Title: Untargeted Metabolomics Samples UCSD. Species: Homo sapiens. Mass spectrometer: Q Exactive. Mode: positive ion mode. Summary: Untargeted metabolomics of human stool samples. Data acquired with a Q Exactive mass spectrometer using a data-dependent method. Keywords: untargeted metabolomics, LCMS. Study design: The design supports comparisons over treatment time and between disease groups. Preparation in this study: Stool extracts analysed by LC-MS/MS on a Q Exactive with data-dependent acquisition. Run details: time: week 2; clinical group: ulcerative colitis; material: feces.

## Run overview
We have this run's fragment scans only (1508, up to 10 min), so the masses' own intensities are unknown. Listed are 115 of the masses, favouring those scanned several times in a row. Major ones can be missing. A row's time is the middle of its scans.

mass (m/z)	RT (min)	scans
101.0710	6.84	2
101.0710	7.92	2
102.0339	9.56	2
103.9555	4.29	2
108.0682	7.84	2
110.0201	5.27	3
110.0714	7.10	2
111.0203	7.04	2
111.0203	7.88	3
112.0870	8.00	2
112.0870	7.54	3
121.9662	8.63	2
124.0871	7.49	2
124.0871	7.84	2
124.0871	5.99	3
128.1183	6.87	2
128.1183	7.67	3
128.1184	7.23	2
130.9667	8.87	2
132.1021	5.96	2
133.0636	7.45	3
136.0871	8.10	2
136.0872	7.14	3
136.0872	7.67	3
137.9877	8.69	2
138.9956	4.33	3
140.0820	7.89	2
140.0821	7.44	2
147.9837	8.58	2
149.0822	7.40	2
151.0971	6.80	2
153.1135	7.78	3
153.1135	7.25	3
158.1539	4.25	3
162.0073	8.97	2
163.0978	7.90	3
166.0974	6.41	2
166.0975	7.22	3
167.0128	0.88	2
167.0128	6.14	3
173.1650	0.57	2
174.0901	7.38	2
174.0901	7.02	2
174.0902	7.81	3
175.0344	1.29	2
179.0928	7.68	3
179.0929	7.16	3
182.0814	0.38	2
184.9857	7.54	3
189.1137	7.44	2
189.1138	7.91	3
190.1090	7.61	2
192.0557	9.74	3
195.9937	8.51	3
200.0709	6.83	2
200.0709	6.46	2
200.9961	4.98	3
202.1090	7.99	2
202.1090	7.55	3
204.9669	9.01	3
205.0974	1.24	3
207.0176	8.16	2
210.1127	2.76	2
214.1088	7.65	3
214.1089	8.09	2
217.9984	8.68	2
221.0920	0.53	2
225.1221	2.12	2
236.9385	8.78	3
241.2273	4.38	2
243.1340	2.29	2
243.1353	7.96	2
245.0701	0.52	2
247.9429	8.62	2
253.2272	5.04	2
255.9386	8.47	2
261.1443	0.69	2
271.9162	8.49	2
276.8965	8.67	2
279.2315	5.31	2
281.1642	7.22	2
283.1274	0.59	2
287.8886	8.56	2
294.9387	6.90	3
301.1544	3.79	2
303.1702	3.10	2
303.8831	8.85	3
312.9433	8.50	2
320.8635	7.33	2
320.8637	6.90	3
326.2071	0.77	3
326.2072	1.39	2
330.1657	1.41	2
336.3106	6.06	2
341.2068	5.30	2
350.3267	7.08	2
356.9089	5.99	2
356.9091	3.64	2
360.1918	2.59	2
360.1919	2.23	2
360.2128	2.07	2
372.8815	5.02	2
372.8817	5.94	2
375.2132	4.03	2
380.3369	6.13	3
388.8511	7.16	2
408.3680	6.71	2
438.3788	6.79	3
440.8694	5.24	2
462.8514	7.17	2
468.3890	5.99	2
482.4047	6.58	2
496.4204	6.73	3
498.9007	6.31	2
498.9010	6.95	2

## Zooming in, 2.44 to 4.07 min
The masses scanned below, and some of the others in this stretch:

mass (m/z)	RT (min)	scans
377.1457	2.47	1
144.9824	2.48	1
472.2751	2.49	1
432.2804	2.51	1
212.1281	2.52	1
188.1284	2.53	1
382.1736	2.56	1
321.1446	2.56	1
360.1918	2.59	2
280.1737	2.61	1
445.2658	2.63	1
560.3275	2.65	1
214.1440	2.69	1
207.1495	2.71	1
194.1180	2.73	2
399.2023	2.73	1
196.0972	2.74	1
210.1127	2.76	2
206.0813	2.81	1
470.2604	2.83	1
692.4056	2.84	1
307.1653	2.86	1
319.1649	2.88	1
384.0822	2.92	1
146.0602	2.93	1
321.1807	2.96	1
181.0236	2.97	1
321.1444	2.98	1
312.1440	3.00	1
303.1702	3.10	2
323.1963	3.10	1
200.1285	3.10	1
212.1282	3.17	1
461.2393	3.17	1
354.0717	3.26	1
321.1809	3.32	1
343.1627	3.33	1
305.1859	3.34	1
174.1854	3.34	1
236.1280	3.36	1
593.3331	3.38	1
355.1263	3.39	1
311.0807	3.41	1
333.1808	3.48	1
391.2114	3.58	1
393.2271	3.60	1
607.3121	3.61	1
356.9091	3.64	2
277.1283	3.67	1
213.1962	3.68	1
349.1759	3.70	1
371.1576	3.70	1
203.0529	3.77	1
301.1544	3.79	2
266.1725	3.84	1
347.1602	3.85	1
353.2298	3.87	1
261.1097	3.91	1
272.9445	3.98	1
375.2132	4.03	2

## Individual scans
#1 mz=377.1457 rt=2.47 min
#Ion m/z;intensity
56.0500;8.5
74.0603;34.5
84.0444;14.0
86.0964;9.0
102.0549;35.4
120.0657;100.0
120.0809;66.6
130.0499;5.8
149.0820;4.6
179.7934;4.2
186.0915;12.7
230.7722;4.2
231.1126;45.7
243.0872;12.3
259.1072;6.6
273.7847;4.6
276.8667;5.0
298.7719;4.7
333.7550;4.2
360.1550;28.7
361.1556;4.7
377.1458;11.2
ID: [M+H]+ of C17H20N4O6; best candidate, uncertain: Riboflavin, Cc1cc2nc3c(=O)[nH]c(=O)nc-3n(CC(O)C(O)C(O)CO)c2cc1C. (p = 0.64). Likely class: Pteridines and derivatives. This scan alone may not settle the call.
Candidates for C17H20N4O6 [M+H]+, with the chance of each:
- Riboflavin, Cc1cc2nc3c(=O)[nH]c(=O)nc-3n(CC(O)C(O)C(O)CO)c2cc1C, p=64%
- Cc1cccc2c1nc1c(=O)n(C)c(=O)nc-1n2CC(O)C(O)C(O)CO, p=6%
- Cc1cc2nc3[nH]c(=O)n(CC(O)C(O)C(O)CO)c(=O)c3nc2cc1C, p=6%
- Cc1cc2nc(-c3nnco3)c(=O)n(CC(O)C(O)C(O)CO)c2cc1C, p=5%
- other, p=19%
Fragment ions:
- 56.0500 C3H6N+
- 74.0603 C3H8NO+
- 84.0444 C4H6NO+
- 86.0964 C5H12N+
- 102.0549 C4H8NO2+
- 120.0657 C4H10NO3+
- 120.0809 C8H10N+
- 130.0499 C5H8NO3+
- 149.0820 C7H9N4+
- 186.0915 C12H12NO+
- 231.1126 C13H15N2O2+
- 259.1072 C14H15N2O3+
- 377.1458 C17H21N4O6+ (precursor)

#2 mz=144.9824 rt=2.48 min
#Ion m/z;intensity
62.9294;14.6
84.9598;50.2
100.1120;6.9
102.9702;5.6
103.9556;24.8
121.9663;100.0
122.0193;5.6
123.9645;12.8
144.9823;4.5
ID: Reads as inorganic or metal-containing ion. (p = 0.80)

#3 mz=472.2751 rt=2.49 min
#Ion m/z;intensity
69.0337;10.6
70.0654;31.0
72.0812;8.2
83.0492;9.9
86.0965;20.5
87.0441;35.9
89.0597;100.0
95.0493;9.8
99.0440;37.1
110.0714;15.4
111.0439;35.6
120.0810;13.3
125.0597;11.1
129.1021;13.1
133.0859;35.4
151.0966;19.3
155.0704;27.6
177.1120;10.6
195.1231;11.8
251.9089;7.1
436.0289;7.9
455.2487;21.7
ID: Composition C20H42NO11+; not identified further. (p = 0.97).
Fragment ions:
- 69.0337 C4H5O+
- 83.0492 C5H7O+
- 87.0441 C4H7O2+
- 89.0597 C4H9O2+
- 95.0493 C6H7O+
- 99.0440 C5H7O2+
- 111.0439 C6H7O2+
- 125.0597 C7H9O2+
- 133.0859 C6H13O3+
- 151.0966 C6H15O4+
- 155.0704 C8H11O3+
- 177.1120 C8H17O4+
- 195.1231 C8H19O5+
- 455.2487 C20H39O11+ (loss of NH3)

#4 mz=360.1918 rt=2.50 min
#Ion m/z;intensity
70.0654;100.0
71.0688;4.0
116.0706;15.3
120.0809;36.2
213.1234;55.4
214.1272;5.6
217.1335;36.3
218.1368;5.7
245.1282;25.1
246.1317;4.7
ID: [M+H]+ of C19H25N3O4; probably Phe-Pro-Pro, NC(Cc1ccccc1)C(=O)N1CCCC1C(=O)N1CCCC1C(=O)O or a near isomer. (p = 0.75).
Fragment ions:
- 70.0654 C4H8N+
- 116.0706 C5H10NO2+
- 120.0809 C8H10N+
- 213.1234 C10H17N2O3+
- 217.1335 C13H17N2O+
- 245.1282 C14H17N2O2+

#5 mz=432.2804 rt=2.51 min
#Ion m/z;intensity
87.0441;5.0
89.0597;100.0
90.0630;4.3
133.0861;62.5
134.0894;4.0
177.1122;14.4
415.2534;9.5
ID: [M+NH4]+ of C18H38O10, probably Nonaethylene glycol, OCCOCCOCCOCCOCCOCCOCCOCCOCCO. (p = 0.88).
Candidates for C18H38O10 [M+NH4]+, with the chance of each:
- Nonaethylene glycol, OCCOCCOCCOCCOCCOCCOCCOCCOCCO, p=88%
- other, p=12%
Fragment ions:
- 87.0441 C4H7O2+
- 89.0597 C4H9O2+ (*CCOCCO)
- 133.0861 C6H13O3+ (*CCOCCOCCO)
- 177.1122 C8H17O4+ (*CCOCCOCCOCCO)
- 415.2534 C18H39O10+ (loss of NH3)

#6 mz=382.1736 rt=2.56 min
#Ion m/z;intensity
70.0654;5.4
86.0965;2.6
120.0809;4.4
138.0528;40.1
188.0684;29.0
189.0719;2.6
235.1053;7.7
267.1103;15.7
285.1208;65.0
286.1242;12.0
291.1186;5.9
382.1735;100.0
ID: Comes out with scan 4, and together they fit one molecule, C19H25N3O4, as [M+H]+ there and [M+Na]+ here. [M+Na]+ of C19H25N3O4; probably Phe-Pro-Pro, NC(Cc1ccccc1)C(=O)N1CCCC1C(=O)N1CCCC1C(=O)O or a near isomer. (p = 0.73).
Fragment ions:
- 70.0654 C4H8N+
- 86.0965 C5H12N+
- 120.0809 C8H10N+
- 138.0528 C5H9NNaO2+
- 188.0684 C9H11NNaO2+
- 235.1053 C10H16N2NaO3+
- 267.1103 C14H16N2NaO2+
- 285.1208 C14H18N2NaO3+ (loss of C5H7NO)
- 382.1735 C19H25N3NaO4+ (precursor)

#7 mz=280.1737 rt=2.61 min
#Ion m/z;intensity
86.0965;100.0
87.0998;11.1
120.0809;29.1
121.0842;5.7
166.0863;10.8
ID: Likely formula C15H22N2O3 ([M+H]+, ion C15H23N2O3+). The selected precursor is its M+1 isotope peak. (p = 0.78)

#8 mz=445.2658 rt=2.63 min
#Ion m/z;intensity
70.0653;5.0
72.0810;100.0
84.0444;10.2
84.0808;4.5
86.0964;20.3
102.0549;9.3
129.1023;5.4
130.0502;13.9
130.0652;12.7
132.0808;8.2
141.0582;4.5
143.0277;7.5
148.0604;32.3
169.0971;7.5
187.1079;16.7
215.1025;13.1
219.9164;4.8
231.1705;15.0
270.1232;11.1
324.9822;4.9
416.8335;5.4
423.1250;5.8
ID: Likely formula C20H36N4O7 ([M+H]+, ion C20H37N4O7+). (p = 0.90). Likely class: Polypeptides. This scan alone may not settle the call.
Fragment ions:
- 70.0653 C4H8N+
- 72.0810 C4H10N+
- 84.0444 C4H6NO+
- 84.0808 C5H10N+
- 86.0964 C5H12N+
- 102.0549 C4H8NO2+
- 129.1023 C6H13N2O+
- 130.0502 C5H8NO3+
- 130.0652 C9H8N+
- 132.0808 C9H10N+
- 148.0604 C5H10NO4+
- 169.0971 C8H13N2O2+
- 187.1079 C8H15N2O3+
- 215.1025 C9H15N2O4+
- 231.1705 C11H23N2O3+

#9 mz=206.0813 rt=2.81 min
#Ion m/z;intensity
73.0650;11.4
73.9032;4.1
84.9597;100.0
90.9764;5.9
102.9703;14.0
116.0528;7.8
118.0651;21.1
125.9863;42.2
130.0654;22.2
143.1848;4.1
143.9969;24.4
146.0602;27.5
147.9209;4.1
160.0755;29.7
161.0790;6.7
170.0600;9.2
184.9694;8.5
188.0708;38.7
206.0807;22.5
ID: Best ion formula, uncertain: C11H12NO3+. Much of the strong signal is not assigned to this ion.

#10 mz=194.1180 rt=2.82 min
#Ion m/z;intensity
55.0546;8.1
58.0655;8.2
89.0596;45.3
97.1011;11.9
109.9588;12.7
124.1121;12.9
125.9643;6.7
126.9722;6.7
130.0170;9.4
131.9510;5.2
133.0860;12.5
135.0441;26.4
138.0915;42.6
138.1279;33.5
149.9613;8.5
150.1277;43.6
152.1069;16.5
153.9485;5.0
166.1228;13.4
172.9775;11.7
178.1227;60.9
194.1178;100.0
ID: Best ion formula, uncertain: C11H16NO2+. This scan alone may not settle the call. (p = 0.90).
Fragment ions:
- 55.0546 C4H7+
- 58.0655 C3H8N+
- 97.1011 C7H13+ (loss of C4H3NO2)
- 124.1121 C8H14N+ (loss of C3H2O2)
- 135.0441 C8H7O2+ (loss of C3H9N)
- 138.0915 C8H12NO+ (loss of C3H4O)
- 138.1279 C9H16N+ (loss of C2O2)
- 150.1277 C10H16N+ (loss of CO2)
- 152.1069 C9H14NO+ (loss of C2H2O)
- 166.1228 C10H16NO+ (loss of CO)
- 194.1178 C11H16NO2+ (precursor)

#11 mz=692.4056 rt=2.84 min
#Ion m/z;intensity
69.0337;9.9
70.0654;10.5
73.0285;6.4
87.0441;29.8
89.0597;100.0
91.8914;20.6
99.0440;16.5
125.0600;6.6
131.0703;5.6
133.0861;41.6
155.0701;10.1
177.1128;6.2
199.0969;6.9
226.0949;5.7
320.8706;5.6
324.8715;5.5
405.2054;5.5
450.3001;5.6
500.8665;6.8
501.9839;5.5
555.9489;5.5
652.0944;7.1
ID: Likely formula C30H58O16 ([M+NH4]+, ion C30H62NO16+). This scan alone may not settle the call. (p = 0.88).
Candidates for C30H58O16 [M+NH4]+, with the chance of each:
- OCCOCCOCCOCCOCCOCCOC1COC2C(OCCOCCOCCOCCOCCOCCO)COC12 (in silico), p=10%
- O=C(O)CCCCC(=O)OCCOCCOCCOCCOCCOCCOCCOCCOCCOCCOCCOCCO, p=4%
- other, p=86%
Fragment ions:
- 69.0337 C4H5O+
- 73.0285 C3H5O2+
- 87.0441 C4H7O2+
- 89.0597 C4H9O2+
- 99.0440 C5H7O2+
- 125.0600 C7H9O2+
- 131.0703 C6H11O3+
- 133.0861 C6H13O3+
- 155.0701 C8H11O3+
- 177.1128 C8H17O4+
- 199.0969 C10H15O4+

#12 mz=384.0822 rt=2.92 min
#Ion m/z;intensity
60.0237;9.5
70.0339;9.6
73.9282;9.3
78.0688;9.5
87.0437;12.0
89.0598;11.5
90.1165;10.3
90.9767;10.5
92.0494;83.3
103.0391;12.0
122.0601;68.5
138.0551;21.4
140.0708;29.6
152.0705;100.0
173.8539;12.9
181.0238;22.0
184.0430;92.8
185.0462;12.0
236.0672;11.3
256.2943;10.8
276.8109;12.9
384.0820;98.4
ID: Likely formula C16H15F2N3O4S ([M+H]+, ion C16H16F2N3O4S+). (p = 0.87). Likely class: Benzimidazoles.
Candidates for C16H15F2N3O4S [M+H]+, with the chance of each:
- COc1ccnc(CSn2cnc3c2CCC2=C3OC(F)(F)O2)c1OC, p=16%
- COc1ccnc(CSc2nc3cc(OC(F)F)c(O)cc3[nH]2)c1OC (in silico), p=9%
- Pantoprazole, COc1ccnc(CS(=O)c2nc3cc(OC(F)F)ccc3[nH]2)c1OC, p=4%
- other, p=71%
Fragment ions:
- 60.0237 C2H3FN+
- 87.0437 C4H7O2+
- 92.0494 C6H6N+
- 103.0391 C4H7O3+
- 122.0601 C7H8NO+
- 138.0551 C7H8NO2+
- 140.0708 C7H10NO2+
- 152.0705 C8H10NO2+
- 384.0820 C16H16F2N3O4S+ (precursor)

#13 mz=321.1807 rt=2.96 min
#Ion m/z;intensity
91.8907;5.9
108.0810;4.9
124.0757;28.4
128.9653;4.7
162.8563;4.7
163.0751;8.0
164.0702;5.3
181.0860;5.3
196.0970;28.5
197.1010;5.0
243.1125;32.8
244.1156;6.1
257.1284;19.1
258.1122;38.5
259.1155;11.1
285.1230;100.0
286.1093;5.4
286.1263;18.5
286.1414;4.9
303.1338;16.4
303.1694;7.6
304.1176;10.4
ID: Composition C17H25N2O4+; not identified further. This scan alone may not settle the call. Much of the strong signal is not assigned to this ion.

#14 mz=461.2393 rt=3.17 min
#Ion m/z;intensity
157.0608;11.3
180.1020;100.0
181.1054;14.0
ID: Tentative formulas, best first: C23H33N4O6+, score 0.41. Small ions: 157.0608 C6H9N2O3+.

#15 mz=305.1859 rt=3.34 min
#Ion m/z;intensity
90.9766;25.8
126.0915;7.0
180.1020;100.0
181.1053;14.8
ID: Likely formula C17H24N2O3 ([M+H]+, ion C17H25N2O3+). This scan alone may not settle the call. (p = 0.70).
Fragment ions:
- 126.0915 C7H12NO+
- 180.1020 C10H14NO2+

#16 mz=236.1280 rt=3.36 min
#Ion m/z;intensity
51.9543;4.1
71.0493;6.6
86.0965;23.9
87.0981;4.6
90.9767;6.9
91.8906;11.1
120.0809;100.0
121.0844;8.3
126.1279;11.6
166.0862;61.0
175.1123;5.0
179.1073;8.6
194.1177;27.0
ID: [M+H]+ of C13H17NO3, probably Phe-C4:0, CCCC(=O)NC(Cc1ccccc1)C(=O)O. (p = 0.75).
Candidates for C13H17NO3 [M+H]+, with the chance of each:
- Phe-C4:0, CCCC(=O)NC(Cc1ccccc1)C(=O)O, p=75%
- 2-(2-methylpropanoylamino)-3-phenylpropanoic acid, CC(C)C(=O)NC(Cc1ccccc1)C(=O)O, p=5%
- other, p=20%
Fragment ions:
- 71.0493 C4H7O+ (*C(=O)CCC)
- 86.0965 C5H12N+
- 120.0809 C8H10N+ phenylalanine immonium
- 166.0862 C9H12NO2+ (*NC(Cc1ccccc1)C(=O)O)
- 175.1123 C12H15O+ (loss of CH3NO2)
- 179.1073 C11H15O2+ (loss of C2H3NO)
- 194.1177 C11H16NO2+ (loss of C2H2O)

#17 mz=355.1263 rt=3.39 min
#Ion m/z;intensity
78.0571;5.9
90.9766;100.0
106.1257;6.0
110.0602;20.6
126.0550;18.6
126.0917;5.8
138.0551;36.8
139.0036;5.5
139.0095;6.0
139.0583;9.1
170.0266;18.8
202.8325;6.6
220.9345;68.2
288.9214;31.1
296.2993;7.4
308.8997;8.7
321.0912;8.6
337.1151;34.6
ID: Best ion formula, uncertain: C17H20N2NaO5+. This ion alone may not settle the call. Much of the strong signal is not assigned to this ion.

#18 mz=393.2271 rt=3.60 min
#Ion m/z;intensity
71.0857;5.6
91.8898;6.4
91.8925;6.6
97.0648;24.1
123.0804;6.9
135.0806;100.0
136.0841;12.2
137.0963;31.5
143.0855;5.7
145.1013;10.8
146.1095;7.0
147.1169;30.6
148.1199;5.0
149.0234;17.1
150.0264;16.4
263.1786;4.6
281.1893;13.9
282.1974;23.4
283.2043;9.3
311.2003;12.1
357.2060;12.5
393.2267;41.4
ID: Likely formula C22H32O6 ([M+H]+, ion C22H33O6+). (p = 0.80).
Candidates for C22H32O6 [M+H]+, with the chance of each:
- CC1CC2C(C(O)CC3(C)C2CC(O)C3(O)C(=O)CO)C2(C)CCC(=O)C=C12, p=22%
- other, p=78%
Fragment ions:
- 71.0857 C5H11+
- 97.0648 C6H9O+
- 123.0804 C8H11O+
- 135.0806 C9H11O+
- 137.0963 C9H13O+
- 143.0855 C11H11+
- 145.1013 C11H13+
- 147.1169 C11H15+
- 149.0234 C8H5O3+
- 263.1786 C20H23+
- 281.1893 C20H25O+
- 282.1974 C20H26O+•
- 311.2003 C21H27O2+
- 357.2060 C22H29O4+ (loss of 2 H2O)
- 393.2267 C22H33O6+ (precursor)

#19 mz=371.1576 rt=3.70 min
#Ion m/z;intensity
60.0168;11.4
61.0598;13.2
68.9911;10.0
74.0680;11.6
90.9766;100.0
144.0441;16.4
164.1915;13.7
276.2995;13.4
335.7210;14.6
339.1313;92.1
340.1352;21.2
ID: Composition C18H24N2NaO5+; not identified further. This scan alone may not settle the call.

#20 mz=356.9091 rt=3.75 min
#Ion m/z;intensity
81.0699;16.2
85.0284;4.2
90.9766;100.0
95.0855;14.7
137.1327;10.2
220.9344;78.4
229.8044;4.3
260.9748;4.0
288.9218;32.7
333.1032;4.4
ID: Small ions: 137.1327 C10H17+, 95.0855 C7H11+, 81.0699 C6H9+.

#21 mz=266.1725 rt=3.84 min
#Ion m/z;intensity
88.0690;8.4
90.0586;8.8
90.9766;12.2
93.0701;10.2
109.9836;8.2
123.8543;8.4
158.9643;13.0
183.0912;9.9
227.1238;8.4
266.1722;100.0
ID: Composition C13H25NNaO3+; not identified further. This ion alone may not settle the call.

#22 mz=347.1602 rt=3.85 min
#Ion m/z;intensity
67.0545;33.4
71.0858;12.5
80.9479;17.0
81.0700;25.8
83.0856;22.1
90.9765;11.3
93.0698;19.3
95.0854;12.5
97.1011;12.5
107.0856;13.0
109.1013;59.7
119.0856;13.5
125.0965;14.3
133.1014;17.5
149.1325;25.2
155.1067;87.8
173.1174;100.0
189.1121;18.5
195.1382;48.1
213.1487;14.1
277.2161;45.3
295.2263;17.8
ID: Likely formula C18H22N2O5 ([M+H]+, ion C18H23N2O5+). This scan alone may not settle the call. (p = 0.83).
Fragment ions:
- 67.0545 C5H7+
- 71.0858 C5H11+
- 81.0700 C6H9+
- 83.0856 C6H11+
- 93.0698 C7H9+
- 95.0854 C7H11+
- 97.1011 C7H13+
- 107.0856 C8H11+
- 109.1013 C8H13+
- 119.0856 C9H11+
- 125.0965 C8H13O+
- 133.1014 C10H13+
- 149.1325 C11H17+
- 155.1067 C9H15O2+
- 173.1174 C9H17O3+
- 189.1121 C9H17O4+
- 195.1382 C12H19O2+

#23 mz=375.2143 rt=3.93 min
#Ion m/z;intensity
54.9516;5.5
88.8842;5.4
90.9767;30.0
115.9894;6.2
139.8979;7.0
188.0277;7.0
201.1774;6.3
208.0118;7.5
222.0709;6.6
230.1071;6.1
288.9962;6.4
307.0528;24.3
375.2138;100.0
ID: Best ion formula, uncertain: C20H32NaO5+. This scan alone may not settle the call.

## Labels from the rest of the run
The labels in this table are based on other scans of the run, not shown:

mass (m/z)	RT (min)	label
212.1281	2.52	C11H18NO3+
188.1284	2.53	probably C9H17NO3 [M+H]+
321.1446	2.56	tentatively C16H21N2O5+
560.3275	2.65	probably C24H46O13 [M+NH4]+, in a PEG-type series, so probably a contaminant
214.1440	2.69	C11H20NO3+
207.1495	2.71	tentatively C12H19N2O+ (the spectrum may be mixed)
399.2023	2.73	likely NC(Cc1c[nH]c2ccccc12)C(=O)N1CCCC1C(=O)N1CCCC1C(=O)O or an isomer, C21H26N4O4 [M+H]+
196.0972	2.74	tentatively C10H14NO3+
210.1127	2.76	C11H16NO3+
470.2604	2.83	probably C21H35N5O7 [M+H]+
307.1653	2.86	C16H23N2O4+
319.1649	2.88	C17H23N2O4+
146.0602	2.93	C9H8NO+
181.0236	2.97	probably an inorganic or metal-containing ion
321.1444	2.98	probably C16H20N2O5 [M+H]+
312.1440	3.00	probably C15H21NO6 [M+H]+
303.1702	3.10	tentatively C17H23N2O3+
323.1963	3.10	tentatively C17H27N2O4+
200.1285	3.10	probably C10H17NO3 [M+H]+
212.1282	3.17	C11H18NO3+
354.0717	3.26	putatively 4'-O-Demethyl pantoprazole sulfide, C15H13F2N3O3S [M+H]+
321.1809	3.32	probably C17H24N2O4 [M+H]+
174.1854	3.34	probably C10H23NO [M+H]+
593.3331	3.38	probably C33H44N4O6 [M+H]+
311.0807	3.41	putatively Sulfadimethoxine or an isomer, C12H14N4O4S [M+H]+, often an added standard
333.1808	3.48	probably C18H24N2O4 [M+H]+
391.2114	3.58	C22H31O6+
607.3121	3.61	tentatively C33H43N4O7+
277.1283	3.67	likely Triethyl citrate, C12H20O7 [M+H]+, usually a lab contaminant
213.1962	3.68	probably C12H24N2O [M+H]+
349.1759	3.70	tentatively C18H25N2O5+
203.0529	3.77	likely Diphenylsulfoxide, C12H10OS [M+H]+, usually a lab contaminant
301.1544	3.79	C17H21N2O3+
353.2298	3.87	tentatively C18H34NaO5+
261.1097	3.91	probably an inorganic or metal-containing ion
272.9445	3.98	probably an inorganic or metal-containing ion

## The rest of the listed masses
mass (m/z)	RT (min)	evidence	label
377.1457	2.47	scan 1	tentatively Riboflavin, C17H20N4O6 [M+H]+
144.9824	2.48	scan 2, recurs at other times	probably an inorganic or metal-containing ion (perhaps background, or a peak's tail)
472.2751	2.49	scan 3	C20H42NO11+, in a PEG-type series, so probably a contaminant
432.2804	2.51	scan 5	likely Nonaethylene glycol, C18H38O10 [M+NH4]+, usually a lab contaminant
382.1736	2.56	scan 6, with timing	probably [M+Na]+ of the molecule that gives 360.1918 (likely Phe-Pro-Pro or an isomer)
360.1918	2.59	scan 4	likely Phe-Pro-Pro or an isomer, C19H25N3O4 [M+H]+
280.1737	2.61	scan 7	perhaps an isotope peak of C15H23N2O3+
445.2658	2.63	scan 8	probably C20H36N4O7 [M+H]+
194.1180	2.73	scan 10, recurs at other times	tentatively C11H16NO2+ (perhaps background, or a peak's tail)
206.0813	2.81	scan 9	tentatively C11H12NO3+ (the spectrum may be mixed)
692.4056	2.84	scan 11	probably C30H58O16 [M+NH4]+, in a PEG-type series, so probably a contaminant
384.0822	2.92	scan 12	probably C16H15F2N3O4S [M+H]+
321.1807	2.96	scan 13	probably C17H25N2O4+ (the spectrum may be mixed)
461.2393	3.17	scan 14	unlabelled
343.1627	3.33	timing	probably [M+Na]+ of the molecule that gives 321.1809 (C17H24N2O4)
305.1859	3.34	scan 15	probably C17H24N2O3 [M+H]+
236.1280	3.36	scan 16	likely Phe-C4:0, C13H17NO3 [M+H]+
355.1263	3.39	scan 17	tentatively C17H20N2NaO5+ (the spectrum may be mixed)
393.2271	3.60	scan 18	probably C22H32O6 [M+H]+
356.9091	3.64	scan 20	unlabelled
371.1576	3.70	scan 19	probably C18H24N2NaO5+
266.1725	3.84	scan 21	probably C13H25NNaO3+
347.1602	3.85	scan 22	probably C18H22N2O5 [M+H]+
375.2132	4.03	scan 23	tentatively C20H32NaO5+

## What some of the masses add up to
- At 2.59 min, 2 masses probably come from one molecule, likely Phe-Pro-Pro or an isomer (C19H25N3O4): 360.1918 [M+H]+ and 382.1736 [M+Na]+.
- At 3.32 min, 2 masses probably come from one molecule, C17H24N2O4: 321.1809 [M+H]+ and 343.1627 [M+Na]+.